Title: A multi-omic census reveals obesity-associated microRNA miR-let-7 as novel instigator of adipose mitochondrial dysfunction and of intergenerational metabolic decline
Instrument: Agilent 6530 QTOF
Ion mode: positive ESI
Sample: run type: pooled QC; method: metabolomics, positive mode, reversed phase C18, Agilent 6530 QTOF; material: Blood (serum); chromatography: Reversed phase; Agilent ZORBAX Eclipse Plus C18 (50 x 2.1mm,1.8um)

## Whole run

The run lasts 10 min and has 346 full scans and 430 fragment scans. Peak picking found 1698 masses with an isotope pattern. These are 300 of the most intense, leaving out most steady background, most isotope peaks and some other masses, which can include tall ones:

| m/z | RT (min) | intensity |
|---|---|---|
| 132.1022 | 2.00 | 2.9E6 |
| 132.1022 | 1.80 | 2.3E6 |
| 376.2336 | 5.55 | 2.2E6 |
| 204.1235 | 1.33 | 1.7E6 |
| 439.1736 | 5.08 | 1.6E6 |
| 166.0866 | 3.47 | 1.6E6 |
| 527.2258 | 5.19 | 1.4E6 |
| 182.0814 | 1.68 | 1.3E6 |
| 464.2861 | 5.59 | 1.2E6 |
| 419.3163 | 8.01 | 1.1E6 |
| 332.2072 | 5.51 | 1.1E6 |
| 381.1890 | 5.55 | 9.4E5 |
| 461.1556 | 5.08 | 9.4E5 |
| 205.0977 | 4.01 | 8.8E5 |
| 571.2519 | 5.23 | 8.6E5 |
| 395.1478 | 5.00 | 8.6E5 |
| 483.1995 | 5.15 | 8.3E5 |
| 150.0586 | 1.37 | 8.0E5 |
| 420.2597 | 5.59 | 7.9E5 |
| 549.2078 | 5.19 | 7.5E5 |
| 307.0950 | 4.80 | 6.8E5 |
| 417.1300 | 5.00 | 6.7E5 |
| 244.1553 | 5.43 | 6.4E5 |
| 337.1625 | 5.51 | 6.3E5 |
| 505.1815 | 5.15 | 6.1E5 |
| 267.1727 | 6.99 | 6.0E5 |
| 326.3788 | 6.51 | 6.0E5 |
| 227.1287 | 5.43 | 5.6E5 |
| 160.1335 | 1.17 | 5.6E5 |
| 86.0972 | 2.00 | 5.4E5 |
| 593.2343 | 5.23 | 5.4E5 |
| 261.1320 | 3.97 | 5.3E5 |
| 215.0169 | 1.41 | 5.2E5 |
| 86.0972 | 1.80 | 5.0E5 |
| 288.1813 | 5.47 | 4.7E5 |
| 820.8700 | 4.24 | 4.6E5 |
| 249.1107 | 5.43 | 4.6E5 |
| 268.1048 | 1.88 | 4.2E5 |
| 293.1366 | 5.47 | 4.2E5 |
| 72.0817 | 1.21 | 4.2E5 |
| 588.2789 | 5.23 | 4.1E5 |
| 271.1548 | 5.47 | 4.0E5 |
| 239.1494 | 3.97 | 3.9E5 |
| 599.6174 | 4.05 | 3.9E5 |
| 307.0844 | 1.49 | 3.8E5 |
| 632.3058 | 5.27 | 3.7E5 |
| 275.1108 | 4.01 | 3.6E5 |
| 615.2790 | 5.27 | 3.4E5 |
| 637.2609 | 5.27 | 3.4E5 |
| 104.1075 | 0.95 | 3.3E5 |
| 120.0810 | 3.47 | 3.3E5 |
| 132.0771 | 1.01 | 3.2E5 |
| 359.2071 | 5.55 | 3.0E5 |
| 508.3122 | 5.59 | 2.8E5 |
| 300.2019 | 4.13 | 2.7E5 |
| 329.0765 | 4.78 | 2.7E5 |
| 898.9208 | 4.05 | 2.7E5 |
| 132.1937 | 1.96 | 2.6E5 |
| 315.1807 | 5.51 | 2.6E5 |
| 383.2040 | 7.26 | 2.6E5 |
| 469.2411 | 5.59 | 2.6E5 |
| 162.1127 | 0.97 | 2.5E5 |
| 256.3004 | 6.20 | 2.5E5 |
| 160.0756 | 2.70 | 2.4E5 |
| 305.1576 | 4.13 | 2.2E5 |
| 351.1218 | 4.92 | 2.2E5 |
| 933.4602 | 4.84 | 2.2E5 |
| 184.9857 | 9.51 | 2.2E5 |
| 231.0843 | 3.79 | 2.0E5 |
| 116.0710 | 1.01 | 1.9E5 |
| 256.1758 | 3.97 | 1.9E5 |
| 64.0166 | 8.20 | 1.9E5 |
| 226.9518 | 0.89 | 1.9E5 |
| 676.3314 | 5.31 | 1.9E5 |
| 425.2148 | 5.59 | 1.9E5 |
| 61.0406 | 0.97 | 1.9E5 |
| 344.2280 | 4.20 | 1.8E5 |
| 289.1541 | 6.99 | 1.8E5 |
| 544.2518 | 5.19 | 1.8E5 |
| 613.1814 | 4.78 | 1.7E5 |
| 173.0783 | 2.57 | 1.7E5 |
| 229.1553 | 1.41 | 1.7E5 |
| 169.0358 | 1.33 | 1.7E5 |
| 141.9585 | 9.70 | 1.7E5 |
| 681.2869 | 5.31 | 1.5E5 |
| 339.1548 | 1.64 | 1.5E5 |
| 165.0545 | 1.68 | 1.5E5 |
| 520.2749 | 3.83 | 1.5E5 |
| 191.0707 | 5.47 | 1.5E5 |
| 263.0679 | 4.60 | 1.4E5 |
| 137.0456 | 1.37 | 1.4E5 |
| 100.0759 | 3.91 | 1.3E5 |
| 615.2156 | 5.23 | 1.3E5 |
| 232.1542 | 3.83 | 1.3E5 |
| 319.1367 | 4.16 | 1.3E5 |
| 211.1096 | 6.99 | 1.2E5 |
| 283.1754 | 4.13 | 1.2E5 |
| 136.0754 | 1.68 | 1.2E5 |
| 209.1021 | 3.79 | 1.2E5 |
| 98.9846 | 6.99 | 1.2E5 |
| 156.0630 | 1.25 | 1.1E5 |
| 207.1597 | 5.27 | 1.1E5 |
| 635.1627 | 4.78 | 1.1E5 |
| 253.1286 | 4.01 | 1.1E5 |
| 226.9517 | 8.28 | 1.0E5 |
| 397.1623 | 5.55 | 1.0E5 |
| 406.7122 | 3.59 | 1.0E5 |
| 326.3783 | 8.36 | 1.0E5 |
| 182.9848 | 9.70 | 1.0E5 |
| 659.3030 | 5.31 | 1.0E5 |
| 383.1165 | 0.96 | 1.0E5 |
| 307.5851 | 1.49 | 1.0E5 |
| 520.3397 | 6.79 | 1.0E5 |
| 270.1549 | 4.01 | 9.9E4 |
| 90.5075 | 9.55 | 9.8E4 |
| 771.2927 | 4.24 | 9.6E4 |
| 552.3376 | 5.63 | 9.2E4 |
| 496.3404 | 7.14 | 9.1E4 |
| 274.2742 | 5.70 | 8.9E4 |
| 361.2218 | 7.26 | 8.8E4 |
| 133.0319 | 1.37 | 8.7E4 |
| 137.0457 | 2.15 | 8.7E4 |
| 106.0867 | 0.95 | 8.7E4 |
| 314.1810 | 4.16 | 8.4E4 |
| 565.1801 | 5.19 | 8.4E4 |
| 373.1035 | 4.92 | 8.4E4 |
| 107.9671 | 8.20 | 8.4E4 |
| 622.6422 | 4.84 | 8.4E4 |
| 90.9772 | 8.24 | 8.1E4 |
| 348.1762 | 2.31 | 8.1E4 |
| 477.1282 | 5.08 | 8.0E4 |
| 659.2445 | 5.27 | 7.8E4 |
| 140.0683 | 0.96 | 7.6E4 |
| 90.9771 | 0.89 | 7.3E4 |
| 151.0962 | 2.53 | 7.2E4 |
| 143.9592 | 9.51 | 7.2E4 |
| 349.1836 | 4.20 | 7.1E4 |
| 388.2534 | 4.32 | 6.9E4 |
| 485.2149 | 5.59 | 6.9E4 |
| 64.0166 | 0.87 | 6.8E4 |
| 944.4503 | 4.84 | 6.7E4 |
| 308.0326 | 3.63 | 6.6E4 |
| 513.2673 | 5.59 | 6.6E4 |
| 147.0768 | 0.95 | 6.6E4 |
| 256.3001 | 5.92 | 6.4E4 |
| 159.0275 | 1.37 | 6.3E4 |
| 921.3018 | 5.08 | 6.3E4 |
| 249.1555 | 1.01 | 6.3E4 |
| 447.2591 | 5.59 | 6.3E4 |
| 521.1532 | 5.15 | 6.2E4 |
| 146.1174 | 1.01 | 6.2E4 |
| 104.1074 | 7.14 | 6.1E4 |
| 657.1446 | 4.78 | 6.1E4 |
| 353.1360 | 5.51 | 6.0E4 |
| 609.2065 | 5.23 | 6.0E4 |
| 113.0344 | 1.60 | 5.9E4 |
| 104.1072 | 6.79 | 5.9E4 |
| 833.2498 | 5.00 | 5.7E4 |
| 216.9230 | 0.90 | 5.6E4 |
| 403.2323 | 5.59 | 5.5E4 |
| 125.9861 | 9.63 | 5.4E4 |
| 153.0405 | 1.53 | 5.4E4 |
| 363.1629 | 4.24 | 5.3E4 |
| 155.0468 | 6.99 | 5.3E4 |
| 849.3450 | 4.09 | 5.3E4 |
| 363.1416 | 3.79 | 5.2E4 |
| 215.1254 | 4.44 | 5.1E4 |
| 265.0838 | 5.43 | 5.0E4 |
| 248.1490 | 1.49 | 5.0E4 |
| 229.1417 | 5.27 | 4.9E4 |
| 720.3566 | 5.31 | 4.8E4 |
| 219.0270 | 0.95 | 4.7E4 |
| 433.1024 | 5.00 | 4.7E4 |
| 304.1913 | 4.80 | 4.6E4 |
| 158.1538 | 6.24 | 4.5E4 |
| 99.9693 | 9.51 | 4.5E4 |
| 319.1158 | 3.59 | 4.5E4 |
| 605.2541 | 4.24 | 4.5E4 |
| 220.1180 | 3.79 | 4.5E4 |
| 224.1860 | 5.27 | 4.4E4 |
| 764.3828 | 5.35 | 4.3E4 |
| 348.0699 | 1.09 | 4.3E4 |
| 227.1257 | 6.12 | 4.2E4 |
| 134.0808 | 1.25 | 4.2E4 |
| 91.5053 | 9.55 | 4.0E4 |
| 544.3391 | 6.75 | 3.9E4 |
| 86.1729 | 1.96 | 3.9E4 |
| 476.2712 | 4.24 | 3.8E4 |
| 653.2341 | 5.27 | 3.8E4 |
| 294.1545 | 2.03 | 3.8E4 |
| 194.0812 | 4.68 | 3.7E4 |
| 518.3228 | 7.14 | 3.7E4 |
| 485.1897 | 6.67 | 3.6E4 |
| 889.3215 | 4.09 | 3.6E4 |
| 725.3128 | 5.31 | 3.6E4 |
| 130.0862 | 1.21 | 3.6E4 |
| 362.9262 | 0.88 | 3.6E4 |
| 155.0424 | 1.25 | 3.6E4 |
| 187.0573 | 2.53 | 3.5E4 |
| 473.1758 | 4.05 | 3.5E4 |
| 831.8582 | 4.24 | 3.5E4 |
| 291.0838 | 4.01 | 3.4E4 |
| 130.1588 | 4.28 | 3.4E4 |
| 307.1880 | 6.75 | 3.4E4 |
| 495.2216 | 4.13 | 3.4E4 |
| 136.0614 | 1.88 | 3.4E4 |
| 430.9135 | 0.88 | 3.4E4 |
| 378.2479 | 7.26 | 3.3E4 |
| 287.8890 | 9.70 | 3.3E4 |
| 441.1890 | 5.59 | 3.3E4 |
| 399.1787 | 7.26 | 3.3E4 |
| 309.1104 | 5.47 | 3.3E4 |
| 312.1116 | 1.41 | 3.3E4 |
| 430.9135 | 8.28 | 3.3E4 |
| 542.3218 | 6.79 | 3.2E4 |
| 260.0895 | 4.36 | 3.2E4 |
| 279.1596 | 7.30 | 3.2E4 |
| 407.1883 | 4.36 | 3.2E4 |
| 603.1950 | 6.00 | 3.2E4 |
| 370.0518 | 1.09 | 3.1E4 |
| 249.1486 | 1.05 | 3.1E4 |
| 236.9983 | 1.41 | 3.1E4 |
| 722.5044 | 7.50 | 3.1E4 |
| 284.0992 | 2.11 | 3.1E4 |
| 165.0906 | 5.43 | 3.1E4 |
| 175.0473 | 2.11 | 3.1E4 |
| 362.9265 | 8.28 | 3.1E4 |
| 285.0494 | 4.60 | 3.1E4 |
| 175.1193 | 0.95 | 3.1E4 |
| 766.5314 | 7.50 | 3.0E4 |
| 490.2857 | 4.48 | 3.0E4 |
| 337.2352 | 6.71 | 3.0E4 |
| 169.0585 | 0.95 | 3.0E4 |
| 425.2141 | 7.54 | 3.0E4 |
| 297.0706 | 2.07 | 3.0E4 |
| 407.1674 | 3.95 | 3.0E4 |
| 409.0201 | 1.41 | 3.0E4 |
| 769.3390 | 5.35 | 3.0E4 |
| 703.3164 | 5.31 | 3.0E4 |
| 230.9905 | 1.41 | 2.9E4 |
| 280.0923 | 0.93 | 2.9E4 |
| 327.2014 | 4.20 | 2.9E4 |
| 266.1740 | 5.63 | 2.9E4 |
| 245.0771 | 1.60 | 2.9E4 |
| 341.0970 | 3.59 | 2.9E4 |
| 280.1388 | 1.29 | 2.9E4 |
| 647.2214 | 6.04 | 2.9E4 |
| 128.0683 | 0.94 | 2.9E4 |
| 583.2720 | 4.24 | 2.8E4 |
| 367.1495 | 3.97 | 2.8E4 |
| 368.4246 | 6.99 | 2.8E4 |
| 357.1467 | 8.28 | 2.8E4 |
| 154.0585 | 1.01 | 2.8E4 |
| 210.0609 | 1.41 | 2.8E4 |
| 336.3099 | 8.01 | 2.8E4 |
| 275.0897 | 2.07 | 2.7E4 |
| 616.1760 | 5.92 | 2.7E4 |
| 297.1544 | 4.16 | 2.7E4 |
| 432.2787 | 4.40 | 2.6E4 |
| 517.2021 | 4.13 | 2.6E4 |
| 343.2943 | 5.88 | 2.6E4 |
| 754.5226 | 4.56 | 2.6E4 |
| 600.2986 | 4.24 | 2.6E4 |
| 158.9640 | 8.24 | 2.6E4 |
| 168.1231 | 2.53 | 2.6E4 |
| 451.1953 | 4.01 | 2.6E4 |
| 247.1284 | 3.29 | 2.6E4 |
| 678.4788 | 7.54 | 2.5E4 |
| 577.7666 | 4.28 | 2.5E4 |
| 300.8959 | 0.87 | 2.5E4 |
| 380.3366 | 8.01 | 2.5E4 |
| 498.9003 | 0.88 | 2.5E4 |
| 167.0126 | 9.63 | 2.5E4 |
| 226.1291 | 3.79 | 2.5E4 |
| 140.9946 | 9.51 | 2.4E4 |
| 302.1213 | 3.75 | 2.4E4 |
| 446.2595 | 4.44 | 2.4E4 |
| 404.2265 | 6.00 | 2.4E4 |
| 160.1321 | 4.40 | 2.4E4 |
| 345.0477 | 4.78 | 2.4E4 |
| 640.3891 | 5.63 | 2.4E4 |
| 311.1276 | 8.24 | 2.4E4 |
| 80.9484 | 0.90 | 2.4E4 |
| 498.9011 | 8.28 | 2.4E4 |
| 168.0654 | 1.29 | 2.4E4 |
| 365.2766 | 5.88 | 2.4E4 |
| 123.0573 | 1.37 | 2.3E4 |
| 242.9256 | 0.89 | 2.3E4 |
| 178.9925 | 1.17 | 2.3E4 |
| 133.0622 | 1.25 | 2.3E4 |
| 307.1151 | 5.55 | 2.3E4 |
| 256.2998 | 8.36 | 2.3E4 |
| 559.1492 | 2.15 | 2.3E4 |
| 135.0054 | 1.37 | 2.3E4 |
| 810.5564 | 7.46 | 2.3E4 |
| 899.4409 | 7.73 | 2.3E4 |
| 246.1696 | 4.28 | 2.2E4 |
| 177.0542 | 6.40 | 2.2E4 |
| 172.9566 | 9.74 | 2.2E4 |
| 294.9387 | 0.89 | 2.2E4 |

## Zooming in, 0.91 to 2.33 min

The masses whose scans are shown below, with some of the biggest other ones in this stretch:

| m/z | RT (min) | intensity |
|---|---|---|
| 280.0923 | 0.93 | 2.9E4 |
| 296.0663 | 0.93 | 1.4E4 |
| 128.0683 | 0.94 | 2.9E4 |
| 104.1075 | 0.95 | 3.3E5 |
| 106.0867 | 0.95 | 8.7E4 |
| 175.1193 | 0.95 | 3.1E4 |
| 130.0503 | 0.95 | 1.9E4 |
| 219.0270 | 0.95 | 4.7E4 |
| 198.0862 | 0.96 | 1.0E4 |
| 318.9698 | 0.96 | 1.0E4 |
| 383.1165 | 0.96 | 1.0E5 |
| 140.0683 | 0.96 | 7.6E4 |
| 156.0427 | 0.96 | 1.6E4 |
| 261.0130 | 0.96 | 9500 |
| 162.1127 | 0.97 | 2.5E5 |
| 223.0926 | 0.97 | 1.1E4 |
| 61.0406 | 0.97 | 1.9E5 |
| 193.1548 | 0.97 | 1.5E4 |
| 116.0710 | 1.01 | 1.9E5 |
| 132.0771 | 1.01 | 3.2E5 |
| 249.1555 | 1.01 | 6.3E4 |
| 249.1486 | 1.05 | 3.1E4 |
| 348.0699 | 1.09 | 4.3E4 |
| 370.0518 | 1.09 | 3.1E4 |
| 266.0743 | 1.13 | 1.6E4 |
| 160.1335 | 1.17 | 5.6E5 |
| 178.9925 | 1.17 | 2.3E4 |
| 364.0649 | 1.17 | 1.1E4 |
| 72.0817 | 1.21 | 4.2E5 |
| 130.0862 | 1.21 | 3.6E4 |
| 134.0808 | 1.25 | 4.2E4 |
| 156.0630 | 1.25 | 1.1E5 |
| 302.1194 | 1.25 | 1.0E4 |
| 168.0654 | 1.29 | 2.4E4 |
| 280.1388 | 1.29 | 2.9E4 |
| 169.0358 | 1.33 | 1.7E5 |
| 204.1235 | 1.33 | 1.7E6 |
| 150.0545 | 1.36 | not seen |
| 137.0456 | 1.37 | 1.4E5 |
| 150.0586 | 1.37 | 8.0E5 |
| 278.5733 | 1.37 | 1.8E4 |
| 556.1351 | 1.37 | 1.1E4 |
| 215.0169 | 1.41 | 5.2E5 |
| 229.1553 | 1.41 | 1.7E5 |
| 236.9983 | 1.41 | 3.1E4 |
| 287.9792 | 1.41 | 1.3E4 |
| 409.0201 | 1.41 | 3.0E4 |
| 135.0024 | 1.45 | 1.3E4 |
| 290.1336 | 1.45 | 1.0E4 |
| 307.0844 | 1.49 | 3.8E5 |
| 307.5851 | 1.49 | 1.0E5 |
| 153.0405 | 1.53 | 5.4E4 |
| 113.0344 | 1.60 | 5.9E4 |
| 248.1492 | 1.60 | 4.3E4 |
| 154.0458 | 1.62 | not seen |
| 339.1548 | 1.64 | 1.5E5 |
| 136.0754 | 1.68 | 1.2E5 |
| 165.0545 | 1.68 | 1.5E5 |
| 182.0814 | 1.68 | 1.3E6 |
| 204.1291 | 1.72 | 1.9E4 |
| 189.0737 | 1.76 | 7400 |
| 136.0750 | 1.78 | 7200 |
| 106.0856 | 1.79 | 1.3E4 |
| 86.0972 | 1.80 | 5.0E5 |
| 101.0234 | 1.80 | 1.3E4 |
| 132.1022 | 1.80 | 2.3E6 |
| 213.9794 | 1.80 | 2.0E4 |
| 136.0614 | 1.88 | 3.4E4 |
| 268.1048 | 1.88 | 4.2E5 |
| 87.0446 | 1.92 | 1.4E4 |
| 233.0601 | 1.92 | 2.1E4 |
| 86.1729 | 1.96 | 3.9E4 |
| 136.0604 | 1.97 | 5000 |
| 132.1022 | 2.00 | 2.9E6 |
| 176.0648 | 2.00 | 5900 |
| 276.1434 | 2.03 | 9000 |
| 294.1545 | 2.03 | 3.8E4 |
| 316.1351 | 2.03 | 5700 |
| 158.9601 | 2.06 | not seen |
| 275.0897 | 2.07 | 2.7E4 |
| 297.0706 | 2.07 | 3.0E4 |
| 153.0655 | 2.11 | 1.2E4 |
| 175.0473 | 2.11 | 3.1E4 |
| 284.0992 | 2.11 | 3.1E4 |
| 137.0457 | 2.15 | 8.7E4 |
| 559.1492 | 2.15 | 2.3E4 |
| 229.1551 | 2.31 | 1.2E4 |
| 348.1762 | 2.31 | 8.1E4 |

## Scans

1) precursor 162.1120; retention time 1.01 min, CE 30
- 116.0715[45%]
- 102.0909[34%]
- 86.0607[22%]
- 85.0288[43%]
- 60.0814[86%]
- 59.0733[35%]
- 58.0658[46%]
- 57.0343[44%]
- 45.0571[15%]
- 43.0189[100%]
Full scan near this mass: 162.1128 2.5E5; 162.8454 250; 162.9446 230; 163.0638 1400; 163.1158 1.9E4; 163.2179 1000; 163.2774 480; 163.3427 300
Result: The ion is C7H16NO3+.
Peak formulas, by exact mass: 43.0189: C2H3O+ | 57.0343: C3H5O+ | 58.0658: C3H8N+ | 60.0814: C3H10N+ | 85.0288: C4H5O2+ | 86.0607: C4H8NO+ | 102.0909: C5H12NO+ | 116.0715: C5H10NO2+

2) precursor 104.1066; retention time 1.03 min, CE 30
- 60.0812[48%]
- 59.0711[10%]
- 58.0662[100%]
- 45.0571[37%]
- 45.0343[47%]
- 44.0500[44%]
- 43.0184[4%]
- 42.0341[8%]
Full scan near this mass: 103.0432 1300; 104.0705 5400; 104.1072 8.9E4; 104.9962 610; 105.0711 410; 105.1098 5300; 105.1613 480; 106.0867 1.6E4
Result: [M]+, C5H14NO, C[N+](C)(C)CCO, Choline [level 2].
Peak formulas, by exact mass: 42.0341: C2H4N+ | 43.0184: C2H3O+ | 44.0500: C2H6N+ | 45.0343: C2H5O+ | 58.0662: C3H8N+ dimethyliminium | 60.0812: C3H10N+ protonated trimethylamine

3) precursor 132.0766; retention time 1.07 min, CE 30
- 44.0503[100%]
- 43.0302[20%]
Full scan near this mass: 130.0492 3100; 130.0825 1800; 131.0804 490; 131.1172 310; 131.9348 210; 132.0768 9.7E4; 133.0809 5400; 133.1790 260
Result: C4H10N3O2+; most likely C4H9N3O2 as [M+H]+. No structure assigned. Likely class: Carboxylic acids and derivatives.
Structure candidates for C4H9N3O2 [M+H]+, most likely first: 38% Creatine, CN(CC(=O)O)C(=N)N | 62% something else
Peak formulas, by exact mass: 44.0503: C2H6N+

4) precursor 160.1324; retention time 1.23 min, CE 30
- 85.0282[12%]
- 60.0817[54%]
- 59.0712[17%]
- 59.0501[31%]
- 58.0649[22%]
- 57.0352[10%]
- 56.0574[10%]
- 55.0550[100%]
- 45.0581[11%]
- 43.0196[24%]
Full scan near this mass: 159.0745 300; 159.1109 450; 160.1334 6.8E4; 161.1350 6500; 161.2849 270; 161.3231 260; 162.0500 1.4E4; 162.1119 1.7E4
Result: The ion is C8H18NO2+.
Peak formulas, by exact mass: 55.0550: C4H7+ | 58.0649: C3H8N+ | 59.0501: C3H7O+ | 60.0817: C3H10N+ | 85.0282: C4H5O2+

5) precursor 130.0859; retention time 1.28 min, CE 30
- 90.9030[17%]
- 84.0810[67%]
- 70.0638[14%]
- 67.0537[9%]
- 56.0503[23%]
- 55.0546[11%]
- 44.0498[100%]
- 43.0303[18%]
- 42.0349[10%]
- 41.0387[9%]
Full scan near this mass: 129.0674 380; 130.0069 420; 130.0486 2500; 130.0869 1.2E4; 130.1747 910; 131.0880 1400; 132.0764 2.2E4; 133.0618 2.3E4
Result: C6H12NO2+; most likely C6H11NO2 as [M+H]+. No structure assigned.
Peak formulas, by exact mass: 41.0387: C3H5+ | 42.0349: C2H4N+ | 44.0498: C2H6N+ | 55.0546: C4H7+ | 56.0503: C3H6N+ | 67.0537: C5H7+ | 70.0638: C4H8N+ | 84.0810: C5H10N+

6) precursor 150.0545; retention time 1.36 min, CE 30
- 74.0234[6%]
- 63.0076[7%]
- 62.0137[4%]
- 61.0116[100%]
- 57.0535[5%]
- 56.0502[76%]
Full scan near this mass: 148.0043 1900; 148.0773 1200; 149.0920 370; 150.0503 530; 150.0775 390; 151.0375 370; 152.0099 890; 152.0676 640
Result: Small ions: 56.0502 C3H6N+.

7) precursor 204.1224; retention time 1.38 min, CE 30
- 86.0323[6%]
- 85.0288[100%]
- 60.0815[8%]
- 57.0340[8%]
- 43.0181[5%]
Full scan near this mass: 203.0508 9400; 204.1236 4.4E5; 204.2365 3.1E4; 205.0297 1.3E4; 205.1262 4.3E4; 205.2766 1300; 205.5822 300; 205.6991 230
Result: Level 2: Acetylcarnitine | C9H18NO4 | [M]+ | CC(=O)OC(CC(=O)O)C[N+](C)(C)C In shorthand, CAR 2:0. Regioisomers cannot be ruled out by MS2.
Peak formulas, by exact mass: 43.0181: C2H3O+ | 57.0340: C3H5O+ | 60.0815: C3H10N+ protonated trimethylamine | 85.0288: C4H5O2+ acylcarnitine marker

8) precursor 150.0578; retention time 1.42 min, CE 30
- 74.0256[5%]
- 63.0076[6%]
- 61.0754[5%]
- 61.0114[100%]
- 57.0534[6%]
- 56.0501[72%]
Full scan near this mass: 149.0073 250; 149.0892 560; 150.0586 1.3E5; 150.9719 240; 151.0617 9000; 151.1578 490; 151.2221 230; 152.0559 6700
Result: Putatively Methionine (C5H11NO2S, [M+H]+): S(C)CCC(N)C(=O)O.
Peak formulas, by exact mass: 56.0501: C3H6N+ | 61.0114: C2H5S+

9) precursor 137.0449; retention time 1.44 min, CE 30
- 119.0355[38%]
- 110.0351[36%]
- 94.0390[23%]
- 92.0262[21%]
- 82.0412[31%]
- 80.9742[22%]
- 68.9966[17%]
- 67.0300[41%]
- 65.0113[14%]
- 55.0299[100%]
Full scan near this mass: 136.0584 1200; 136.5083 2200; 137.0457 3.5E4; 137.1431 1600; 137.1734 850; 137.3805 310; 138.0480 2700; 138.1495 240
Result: Level 3: C5H4N4O | [M+H]+ | Hypoxanthine or isomer | O=c1[nH]cnc2[nH]cnc12.
Peak formulas, by exact mass: 55.0299: C2H3N2+ | 67.0300: C3H3N2+ | 82.0412: C3H4N3+ | 94.0390: C4H4N3+ | 110.0351: C4H4N3O+ | 119.0355: C5H3N4+

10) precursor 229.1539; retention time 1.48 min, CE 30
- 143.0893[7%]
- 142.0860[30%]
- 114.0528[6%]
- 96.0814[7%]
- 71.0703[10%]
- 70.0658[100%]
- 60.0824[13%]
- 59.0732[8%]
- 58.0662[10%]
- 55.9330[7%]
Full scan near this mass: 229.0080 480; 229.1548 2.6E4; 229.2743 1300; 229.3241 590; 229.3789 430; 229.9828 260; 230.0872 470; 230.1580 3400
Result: The ion is C11H21N2O3+.
Peak formulas, by exact mass: 58.0662: C3H8N+ | 70.0658: C4H8N+ | 96.0814: C6H10N+ | 142.0860: C7H12NO2+

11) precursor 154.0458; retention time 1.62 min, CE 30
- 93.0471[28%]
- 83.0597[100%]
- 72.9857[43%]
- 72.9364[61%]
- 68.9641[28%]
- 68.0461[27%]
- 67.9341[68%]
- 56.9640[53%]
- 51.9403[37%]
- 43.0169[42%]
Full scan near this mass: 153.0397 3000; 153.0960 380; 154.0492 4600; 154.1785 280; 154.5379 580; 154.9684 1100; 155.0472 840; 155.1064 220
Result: Precursor loses C3H2O3 to 68.0461. Small ions: 43.0169 C2H3O+.

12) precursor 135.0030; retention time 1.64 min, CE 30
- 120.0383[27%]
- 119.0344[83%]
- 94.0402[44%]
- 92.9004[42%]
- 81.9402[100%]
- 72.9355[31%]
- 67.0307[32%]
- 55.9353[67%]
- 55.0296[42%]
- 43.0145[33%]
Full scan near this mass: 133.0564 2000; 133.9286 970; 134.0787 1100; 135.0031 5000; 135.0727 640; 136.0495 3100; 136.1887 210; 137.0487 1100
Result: No annotation.

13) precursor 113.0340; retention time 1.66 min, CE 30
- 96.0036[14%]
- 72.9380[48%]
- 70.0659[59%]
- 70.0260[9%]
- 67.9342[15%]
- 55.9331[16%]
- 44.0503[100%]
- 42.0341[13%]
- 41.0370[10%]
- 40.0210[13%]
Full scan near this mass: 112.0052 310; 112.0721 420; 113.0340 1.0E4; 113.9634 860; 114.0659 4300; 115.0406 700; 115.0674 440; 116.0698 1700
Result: The ion is C4H5N2O2+. A better scan would help confirm this. Much of the strong signal is not assigned to this ion.

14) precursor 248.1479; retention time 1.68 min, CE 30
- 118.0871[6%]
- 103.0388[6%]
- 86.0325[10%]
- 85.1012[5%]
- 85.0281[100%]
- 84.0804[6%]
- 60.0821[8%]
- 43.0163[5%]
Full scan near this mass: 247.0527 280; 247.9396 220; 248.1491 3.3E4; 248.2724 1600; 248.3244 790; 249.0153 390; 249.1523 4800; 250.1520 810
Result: Lipid: CAR 4:0;O (C11H21NO5, [M+H]+). Only the carbons, unsaturation and extra oxygens of the chain are known.
Peak formulas, by exact mass: 84.0804: C5H10N+ | 85.0281: C4H5O2+ | 85.1012: C6H13+ | 103.0388: C4H7O3+ | 118.0871: C5H12NO2+

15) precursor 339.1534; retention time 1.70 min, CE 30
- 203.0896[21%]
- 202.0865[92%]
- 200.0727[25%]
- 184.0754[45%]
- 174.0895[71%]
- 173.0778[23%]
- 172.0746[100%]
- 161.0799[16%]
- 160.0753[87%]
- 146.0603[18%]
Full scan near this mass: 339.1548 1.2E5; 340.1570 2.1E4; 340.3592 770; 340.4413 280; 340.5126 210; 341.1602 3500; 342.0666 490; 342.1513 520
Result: Not annotated.

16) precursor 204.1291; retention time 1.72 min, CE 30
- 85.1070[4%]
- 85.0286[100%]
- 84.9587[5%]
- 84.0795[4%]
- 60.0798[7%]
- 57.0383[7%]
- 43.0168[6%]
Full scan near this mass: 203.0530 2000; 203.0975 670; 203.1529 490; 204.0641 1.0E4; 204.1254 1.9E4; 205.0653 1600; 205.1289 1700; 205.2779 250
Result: Small ions: 60.0798 C3H10N+.

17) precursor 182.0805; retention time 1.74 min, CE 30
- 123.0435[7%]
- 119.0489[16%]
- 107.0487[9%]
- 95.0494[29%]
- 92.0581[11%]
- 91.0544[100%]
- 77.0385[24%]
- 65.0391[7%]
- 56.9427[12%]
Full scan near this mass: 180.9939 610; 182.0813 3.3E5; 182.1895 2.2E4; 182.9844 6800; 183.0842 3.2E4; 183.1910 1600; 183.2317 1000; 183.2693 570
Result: Neutral formula C9H11NO3 ([M+H]+); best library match Tyrosine, SMILES NC(Cc1ccc(O)cc1)C(=O)O. No standard was run, so an isomer is possible.
Peak formulas, by exact mass: 65.0391: C5H5+ | 77.0385: C6H5+ phenyl | 91.0544: C7H7+ benzyl/tropylium | 95.0494: C6H7O+ | 107.0487: C7H7O+ hydroxybenzyl | 119.0489: C8H7O+ | 123.0435: C7H7O2+

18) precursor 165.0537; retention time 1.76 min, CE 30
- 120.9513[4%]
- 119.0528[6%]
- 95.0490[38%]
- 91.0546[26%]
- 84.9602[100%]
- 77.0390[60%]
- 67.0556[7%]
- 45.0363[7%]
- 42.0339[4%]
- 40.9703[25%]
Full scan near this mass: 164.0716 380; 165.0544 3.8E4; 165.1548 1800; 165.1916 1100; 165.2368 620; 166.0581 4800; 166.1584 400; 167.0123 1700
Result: The ion is C9H9O3+. Much of the strong signal is not assigned to this ion.

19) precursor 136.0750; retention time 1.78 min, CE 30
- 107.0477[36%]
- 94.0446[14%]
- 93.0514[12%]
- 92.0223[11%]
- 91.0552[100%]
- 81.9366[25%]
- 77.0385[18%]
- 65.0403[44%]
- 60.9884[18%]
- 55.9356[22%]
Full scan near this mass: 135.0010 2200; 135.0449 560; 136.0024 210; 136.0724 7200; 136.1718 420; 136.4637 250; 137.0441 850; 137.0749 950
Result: The ion is C8H10NO+. Much of the strong signal is not assigned to this ion.

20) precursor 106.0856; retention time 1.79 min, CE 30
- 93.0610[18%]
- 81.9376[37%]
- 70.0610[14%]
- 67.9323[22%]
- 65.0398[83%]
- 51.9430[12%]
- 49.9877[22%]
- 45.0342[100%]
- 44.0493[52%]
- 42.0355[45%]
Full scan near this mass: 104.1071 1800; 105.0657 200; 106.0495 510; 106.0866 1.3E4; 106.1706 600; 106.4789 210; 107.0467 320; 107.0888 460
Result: Tentative composition C4H12NO2+. Much of the strong signal is not assigned to this ion.

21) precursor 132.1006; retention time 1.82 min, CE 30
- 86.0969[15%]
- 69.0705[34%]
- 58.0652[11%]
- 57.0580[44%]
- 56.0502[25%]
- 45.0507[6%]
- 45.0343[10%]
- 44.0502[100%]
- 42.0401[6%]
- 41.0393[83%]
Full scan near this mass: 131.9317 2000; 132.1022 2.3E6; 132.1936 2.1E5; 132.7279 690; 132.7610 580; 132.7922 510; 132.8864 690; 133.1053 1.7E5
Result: C6H14NO2+; most likely C6H13NO2 as [M+H]+. No structure assigned. Likely class: Carboxylic acids and derivatives.
Structure candidates for C6H13NO2 [M+H]+, most likely first: 39% Leucine, CC(C)CC(N)C(=O)O | 20% Isoleucine, CCC(C)C(N)C(=O)O | 41% something else
Peak formulas, by exact mass: 41.0393: C3H5+ | 44.0502: C2H6N+ | 45.0343: C2H5O+ | 56.0502: C3H6N+ | 58.0652: C3H8N+ | 69.0705: C5H9+ | 86.0969: C5H12N+

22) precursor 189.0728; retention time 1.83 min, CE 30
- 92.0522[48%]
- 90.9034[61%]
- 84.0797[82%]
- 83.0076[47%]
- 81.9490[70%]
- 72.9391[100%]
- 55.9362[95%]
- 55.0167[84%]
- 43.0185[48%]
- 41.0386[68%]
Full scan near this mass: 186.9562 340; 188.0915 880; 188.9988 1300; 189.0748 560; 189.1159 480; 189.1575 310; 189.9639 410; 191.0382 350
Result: Small ions: 84.0797 C5H10N+, 55.0167 C3H3O+. Possible markers: 84.0797 (lysine or pipecolate immonium). The spectrum may be mixed.

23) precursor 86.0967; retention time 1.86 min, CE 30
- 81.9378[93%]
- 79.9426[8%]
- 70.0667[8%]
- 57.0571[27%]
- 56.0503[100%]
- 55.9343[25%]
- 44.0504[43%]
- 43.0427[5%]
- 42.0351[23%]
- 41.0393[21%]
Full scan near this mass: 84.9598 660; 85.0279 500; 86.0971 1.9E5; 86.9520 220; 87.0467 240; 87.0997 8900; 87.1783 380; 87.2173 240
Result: Elutes with scan 21, whose fragments include this mass, so it may be a piece formed before the scan. Going by this scan only: Tentative composition C5H12N+. This spectrum alone may not be enough to confirm it.
Peak formulas, by exact mass: 41.0393: C3H5+ | 42.0351: C2H4N+ | 44.0504: C2H6N+ | 56.0503: C3H6N+

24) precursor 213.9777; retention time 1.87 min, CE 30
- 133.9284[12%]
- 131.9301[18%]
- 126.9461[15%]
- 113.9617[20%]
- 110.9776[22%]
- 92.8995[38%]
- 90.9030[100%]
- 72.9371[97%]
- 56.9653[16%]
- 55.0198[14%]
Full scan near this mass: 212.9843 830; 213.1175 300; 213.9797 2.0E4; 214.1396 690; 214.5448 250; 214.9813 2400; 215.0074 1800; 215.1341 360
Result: Reads as inorganic or metal-containing ion.

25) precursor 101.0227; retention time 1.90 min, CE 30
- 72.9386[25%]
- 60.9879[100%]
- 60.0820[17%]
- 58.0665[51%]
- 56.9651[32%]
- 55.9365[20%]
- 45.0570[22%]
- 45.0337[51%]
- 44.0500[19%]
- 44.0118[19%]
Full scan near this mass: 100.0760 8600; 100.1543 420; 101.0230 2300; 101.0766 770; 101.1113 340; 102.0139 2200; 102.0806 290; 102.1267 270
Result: Small ions: 45.0337 C2H5O+.

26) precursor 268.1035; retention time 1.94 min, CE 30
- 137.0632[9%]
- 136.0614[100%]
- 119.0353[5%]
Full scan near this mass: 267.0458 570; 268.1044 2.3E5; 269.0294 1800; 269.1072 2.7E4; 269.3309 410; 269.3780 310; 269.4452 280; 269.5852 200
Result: Neutral formula C10H13N5O4 ([M+H]+); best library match Adenosine, SMILES Nc1ncnc2c1ncn2C1OC(CO)C(O)C1O.
Peak formulas, by exact mass: 119.0353: C5H3N4+ | 136.0614: C5H6N5+ protonated adenine

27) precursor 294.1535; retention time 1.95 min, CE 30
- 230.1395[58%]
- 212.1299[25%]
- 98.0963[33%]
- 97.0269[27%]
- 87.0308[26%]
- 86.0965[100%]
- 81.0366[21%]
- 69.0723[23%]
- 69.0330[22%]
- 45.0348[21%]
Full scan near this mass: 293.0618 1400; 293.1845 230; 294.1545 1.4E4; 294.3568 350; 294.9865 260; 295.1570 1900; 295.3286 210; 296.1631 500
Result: C12H24NO7+; most likely C12H23NO7 as [M+H]+. No structure assigned.
Structure candidates for C12H23NO7 [M+H]+, most likely first: 21% CC(C)(C)C(N)C(=O)OCC(=O)C(O)C(O)C(O)CO | 79% something else
Peak formulas, by exact mass: 45.0348: C2H5O+ | 69.0330: C4H5O+ | 86.0965: C5H12N+ | 98.0963: C6H12N+ | 212.1299: C11H18NO3+ | 230.1395: C11H20NO4+

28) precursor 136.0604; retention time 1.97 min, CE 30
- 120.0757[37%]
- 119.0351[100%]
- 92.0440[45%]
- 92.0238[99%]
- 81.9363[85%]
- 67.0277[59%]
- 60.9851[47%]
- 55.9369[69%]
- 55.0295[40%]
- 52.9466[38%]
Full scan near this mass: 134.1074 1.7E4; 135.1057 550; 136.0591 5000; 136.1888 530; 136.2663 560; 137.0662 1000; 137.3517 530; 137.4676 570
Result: Precursor loses NH3 to 119.0351. Small ions: 55.0295 C2H3N2+.

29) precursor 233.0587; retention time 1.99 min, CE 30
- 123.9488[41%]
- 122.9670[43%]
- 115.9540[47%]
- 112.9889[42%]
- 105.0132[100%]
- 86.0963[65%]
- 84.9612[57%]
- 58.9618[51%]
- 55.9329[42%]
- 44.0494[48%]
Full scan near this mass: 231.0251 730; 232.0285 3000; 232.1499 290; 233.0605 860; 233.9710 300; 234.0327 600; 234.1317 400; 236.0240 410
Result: Small ions: 86.0963 C5H12N+, 44.0494 C2H6N+. Possible markers: 86.0963 (leucine or isoleucine immonium).

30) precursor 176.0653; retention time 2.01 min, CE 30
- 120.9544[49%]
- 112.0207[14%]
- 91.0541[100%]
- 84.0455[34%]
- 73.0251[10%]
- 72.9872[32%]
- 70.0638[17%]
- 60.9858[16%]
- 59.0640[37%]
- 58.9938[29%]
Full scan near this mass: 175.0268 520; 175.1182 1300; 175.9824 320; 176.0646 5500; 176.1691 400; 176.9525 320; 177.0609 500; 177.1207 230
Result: Not annotated.

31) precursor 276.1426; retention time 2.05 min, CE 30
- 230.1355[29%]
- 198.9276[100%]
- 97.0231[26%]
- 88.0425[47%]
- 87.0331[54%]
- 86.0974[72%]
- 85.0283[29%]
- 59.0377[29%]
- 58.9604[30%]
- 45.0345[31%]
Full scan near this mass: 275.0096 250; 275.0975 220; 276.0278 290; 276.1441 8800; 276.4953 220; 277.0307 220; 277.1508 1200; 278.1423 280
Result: The ion is C12H22NO6+. This ion alone may not settle the call. Much of the strong signal is not assigned to this ion.

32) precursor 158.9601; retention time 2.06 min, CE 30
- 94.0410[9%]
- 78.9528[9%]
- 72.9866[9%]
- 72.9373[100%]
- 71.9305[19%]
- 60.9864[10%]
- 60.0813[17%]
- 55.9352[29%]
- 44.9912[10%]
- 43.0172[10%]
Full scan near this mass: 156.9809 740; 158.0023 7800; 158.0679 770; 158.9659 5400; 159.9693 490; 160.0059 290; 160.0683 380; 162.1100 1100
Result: No annotation.

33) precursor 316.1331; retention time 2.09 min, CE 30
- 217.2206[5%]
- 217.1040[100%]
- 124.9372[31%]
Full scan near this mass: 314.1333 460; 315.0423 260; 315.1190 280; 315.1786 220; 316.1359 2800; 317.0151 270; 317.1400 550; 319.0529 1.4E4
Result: Appears at about the same time as scan 27, and the two masses fit one molecule, C12H23NO7, as [M+H]+ there and [M+Na]+ here. That would make the ion C12H23NNaO7+.
Peak formulas, by exact mass: 217.1040: C8H18NaO5+

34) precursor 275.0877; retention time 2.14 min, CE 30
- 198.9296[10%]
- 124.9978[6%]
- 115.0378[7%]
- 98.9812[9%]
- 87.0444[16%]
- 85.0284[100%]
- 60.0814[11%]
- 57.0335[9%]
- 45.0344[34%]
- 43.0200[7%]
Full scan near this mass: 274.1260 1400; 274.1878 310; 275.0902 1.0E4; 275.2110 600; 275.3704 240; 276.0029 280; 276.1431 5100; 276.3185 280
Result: Tentative composition C8H20O8P+. A better scan would help confirm this.
Peak formulas, by exact mass: 45.0344: C2H5O+ | 57.0335: C3H5O+ | 85.0284: C4H5O2+ | 87.0444: C4H7O2+ | 115.0378: C5H7O3+

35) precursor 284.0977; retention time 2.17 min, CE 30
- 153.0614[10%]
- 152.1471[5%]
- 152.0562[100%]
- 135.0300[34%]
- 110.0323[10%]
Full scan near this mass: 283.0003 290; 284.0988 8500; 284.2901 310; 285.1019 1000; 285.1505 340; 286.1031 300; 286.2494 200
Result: C10H14N5O5+; most likely C10H13N5O5 as [M+H]+. No structure assigned. Likely class: Purine nucleosides.
Structure candidates for C10H13N5O5 [M+H]+, most likely first: 41% Guanosine, Nc1nc2c(ncn2C2OC(CO)C(O)C2O)c(=O)[nH]1 | 59% something else
Peak formulas, by exact mass: 152.0562: C5H6N5O+

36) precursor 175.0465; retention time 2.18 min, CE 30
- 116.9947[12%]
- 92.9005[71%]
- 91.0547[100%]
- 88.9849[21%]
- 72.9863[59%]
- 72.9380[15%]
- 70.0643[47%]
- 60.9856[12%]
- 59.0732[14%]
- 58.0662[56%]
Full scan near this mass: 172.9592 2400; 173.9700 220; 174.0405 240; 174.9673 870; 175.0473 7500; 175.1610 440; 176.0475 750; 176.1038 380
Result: No confident match or formula.

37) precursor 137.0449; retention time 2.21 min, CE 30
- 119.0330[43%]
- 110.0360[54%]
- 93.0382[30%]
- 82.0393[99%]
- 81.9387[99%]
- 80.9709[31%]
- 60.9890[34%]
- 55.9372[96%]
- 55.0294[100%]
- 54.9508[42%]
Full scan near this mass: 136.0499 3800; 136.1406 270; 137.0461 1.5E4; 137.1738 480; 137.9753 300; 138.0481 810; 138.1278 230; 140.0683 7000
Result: The ion is C5H5N4O+. A better scan would help confirm this. Much of the strong signal is not assigned to this ion.

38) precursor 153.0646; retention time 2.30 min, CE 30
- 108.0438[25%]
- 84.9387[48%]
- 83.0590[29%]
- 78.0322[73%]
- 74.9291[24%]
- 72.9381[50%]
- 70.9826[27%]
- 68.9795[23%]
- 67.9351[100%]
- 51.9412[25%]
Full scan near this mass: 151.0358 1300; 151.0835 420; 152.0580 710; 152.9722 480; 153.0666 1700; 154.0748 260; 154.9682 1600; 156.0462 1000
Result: Tentative composition C7H9N2O2+. Much of the strong signal is not assigned to this ion.

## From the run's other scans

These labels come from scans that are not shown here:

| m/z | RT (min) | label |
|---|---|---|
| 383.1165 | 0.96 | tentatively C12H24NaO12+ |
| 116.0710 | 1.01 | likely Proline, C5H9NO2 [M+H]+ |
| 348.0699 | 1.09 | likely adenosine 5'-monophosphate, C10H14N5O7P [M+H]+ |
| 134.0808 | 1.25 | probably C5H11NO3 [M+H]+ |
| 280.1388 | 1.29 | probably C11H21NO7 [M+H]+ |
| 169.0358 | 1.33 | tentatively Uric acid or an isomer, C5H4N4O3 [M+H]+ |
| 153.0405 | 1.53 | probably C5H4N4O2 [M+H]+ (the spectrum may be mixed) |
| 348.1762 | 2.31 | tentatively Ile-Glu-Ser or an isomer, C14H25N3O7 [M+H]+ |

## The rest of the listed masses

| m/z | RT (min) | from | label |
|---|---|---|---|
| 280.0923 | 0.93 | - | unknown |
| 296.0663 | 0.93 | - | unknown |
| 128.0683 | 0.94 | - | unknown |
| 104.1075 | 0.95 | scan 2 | putatively Choline, C5H14NO [M]+ |
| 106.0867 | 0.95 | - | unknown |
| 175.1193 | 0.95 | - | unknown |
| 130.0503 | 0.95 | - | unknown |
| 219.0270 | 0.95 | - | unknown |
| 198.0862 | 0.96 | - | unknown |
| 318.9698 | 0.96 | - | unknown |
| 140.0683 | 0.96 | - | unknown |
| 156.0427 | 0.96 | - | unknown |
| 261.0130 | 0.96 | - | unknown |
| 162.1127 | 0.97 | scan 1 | C7H16NO3+ |
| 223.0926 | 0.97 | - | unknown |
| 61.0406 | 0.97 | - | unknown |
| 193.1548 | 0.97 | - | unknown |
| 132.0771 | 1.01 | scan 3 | probably C4H9N3O2 [M+H]+ |
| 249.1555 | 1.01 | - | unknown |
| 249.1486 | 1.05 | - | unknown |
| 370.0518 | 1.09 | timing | probably [M+Na]+ of the molecule that gives 348.0699 (likely adenosine 5'-monophosphate) |
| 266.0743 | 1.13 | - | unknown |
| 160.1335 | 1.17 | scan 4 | C8H18NO2+ |
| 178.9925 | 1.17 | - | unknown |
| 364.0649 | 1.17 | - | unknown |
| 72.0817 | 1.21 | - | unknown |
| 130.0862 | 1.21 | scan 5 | probably C6H11NO2 [M+H]+ |
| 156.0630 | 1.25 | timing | probably [M+Na]+ of the molecule that gives 134.0808 (C5H11NO3) |
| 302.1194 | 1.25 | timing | probably [M+Na]+ of the molecule that gives 280.1388 (C11H21NO7) |
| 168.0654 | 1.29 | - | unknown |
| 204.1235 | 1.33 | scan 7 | putatively Acetylcarnitine, C9H18NO4 [M]+ |
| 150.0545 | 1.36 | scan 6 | unknown |
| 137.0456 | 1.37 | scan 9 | tentatively Hypoxanthine or an isomer, C5H4N4O [M+H]+ |
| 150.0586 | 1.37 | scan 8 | putatively Methionine, C5H11NO2S [M+H]+ |
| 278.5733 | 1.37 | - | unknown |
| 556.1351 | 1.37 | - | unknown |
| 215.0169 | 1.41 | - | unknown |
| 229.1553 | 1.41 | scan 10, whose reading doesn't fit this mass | unknown |
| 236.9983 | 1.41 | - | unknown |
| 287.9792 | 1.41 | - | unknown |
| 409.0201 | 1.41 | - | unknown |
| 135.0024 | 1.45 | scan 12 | unknown |
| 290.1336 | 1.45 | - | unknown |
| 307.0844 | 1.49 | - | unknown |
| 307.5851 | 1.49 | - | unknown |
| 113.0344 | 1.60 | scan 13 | probably C4H5N2O2+ (the spectrum may be mixed) |
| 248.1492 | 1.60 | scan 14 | CAR 4:0;O, C11H21NO5 [M+H]+ |
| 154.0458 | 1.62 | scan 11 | unknown |
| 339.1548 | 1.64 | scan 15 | unknown |
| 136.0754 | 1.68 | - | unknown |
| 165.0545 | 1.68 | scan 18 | probably C9H9O3+ (the spectrum may be mixed) |
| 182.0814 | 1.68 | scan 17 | putatively Tyrosine, C9H11NO3 [M+H]+ |
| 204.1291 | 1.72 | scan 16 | unknown |
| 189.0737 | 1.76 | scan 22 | unknown |
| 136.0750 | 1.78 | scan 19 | probably C8H10NO+ (the spectrum may be mixed) |
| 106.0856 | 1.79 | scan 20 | tentatively C4H12NO2+ (the spectrum may be mixed) |
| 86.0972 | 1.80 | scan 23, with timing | C5H12N+, probably an in-source fragment of the molecule that gives 132.1022 (C6H13NO2) |
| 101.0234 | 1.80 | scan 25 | unknown |
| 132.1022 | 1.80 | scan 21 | probably C6H13NO2 [M+H]+ |
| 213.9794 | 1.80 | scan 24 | probably an inorganic or metal-containing ion |
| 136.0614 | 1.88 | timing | probably an in-source fragment of the molecule that gives 268.1048 (putatively Adenosine) |
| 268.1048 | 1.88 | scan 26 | putatively Adenosine, C10H13N5O4 [M+H]+ |
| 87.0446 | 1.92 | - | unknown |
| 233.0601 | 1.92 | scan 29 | unknown |
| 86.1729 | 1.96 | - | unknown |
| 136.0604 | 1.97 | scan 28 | unknown |
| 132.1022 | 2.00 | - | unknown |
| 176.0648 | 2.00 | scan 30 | unknown |
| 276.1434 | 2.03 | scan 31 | probably C12H22NO6+ (the spectrum may be mixed) |
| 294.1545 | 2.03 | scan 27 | probably C12H23NO7 [M+H]+ |
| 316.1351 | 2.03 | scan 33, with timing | probably [M+Na]+ of the molecule that gives 294.1545 (C12H23NO7) |
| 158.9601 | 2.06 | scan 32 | unknown |
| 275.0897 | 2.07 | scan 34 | tentatively C8H20O8P+ |
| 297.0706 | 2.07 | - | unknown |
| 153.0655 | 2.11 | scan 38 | tentatively C7H9N2O2+ (the spectrum may be mixed) |
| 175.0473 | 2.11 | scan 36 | unknown |
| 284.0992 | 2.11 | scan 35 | probably C10H13N5O5 [M+H]+ |
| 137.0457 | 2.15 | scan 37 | probably C5H5N4O+ (the spectrum may be mixed) |
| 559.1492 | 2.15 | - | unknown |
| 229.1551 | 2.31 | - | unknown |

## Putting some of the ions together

- At 1.09 min, 2 masses probably come from one molecule, likely adenosine 5'-monophosphate (C10H14N5O7P): 348.0699 [M+H]+ and 370.0518 [M+Na]+.
- At 1.25 min, 2 masses probably come from one molecule, C5H11NO3: 134.0808 [M+H]+ and 156.0630 [M+Na]+.
- At 1.29 min, 2 masses probably come from one molecule, C11H21NO7: 280.1388 [M+H]+ and 302.1194 [M+Na]+.
- At 1.80 min, 2 masses probably come from one molecule, C6H13NO2: 132.1022 [M+H]+ and 86.0972 fragment.
- At 1.88 min, 2 masses probably come from one molecule, putatively Adenosine (C10H13N5O4): 268.1048 [M+H]+ and 136.0614 fragment.
- At 2.03 min, 2 masses probably come from one molecule, C12H23NO7: 294.1545 [M+H]+ and 316.1351 [M+Na]+.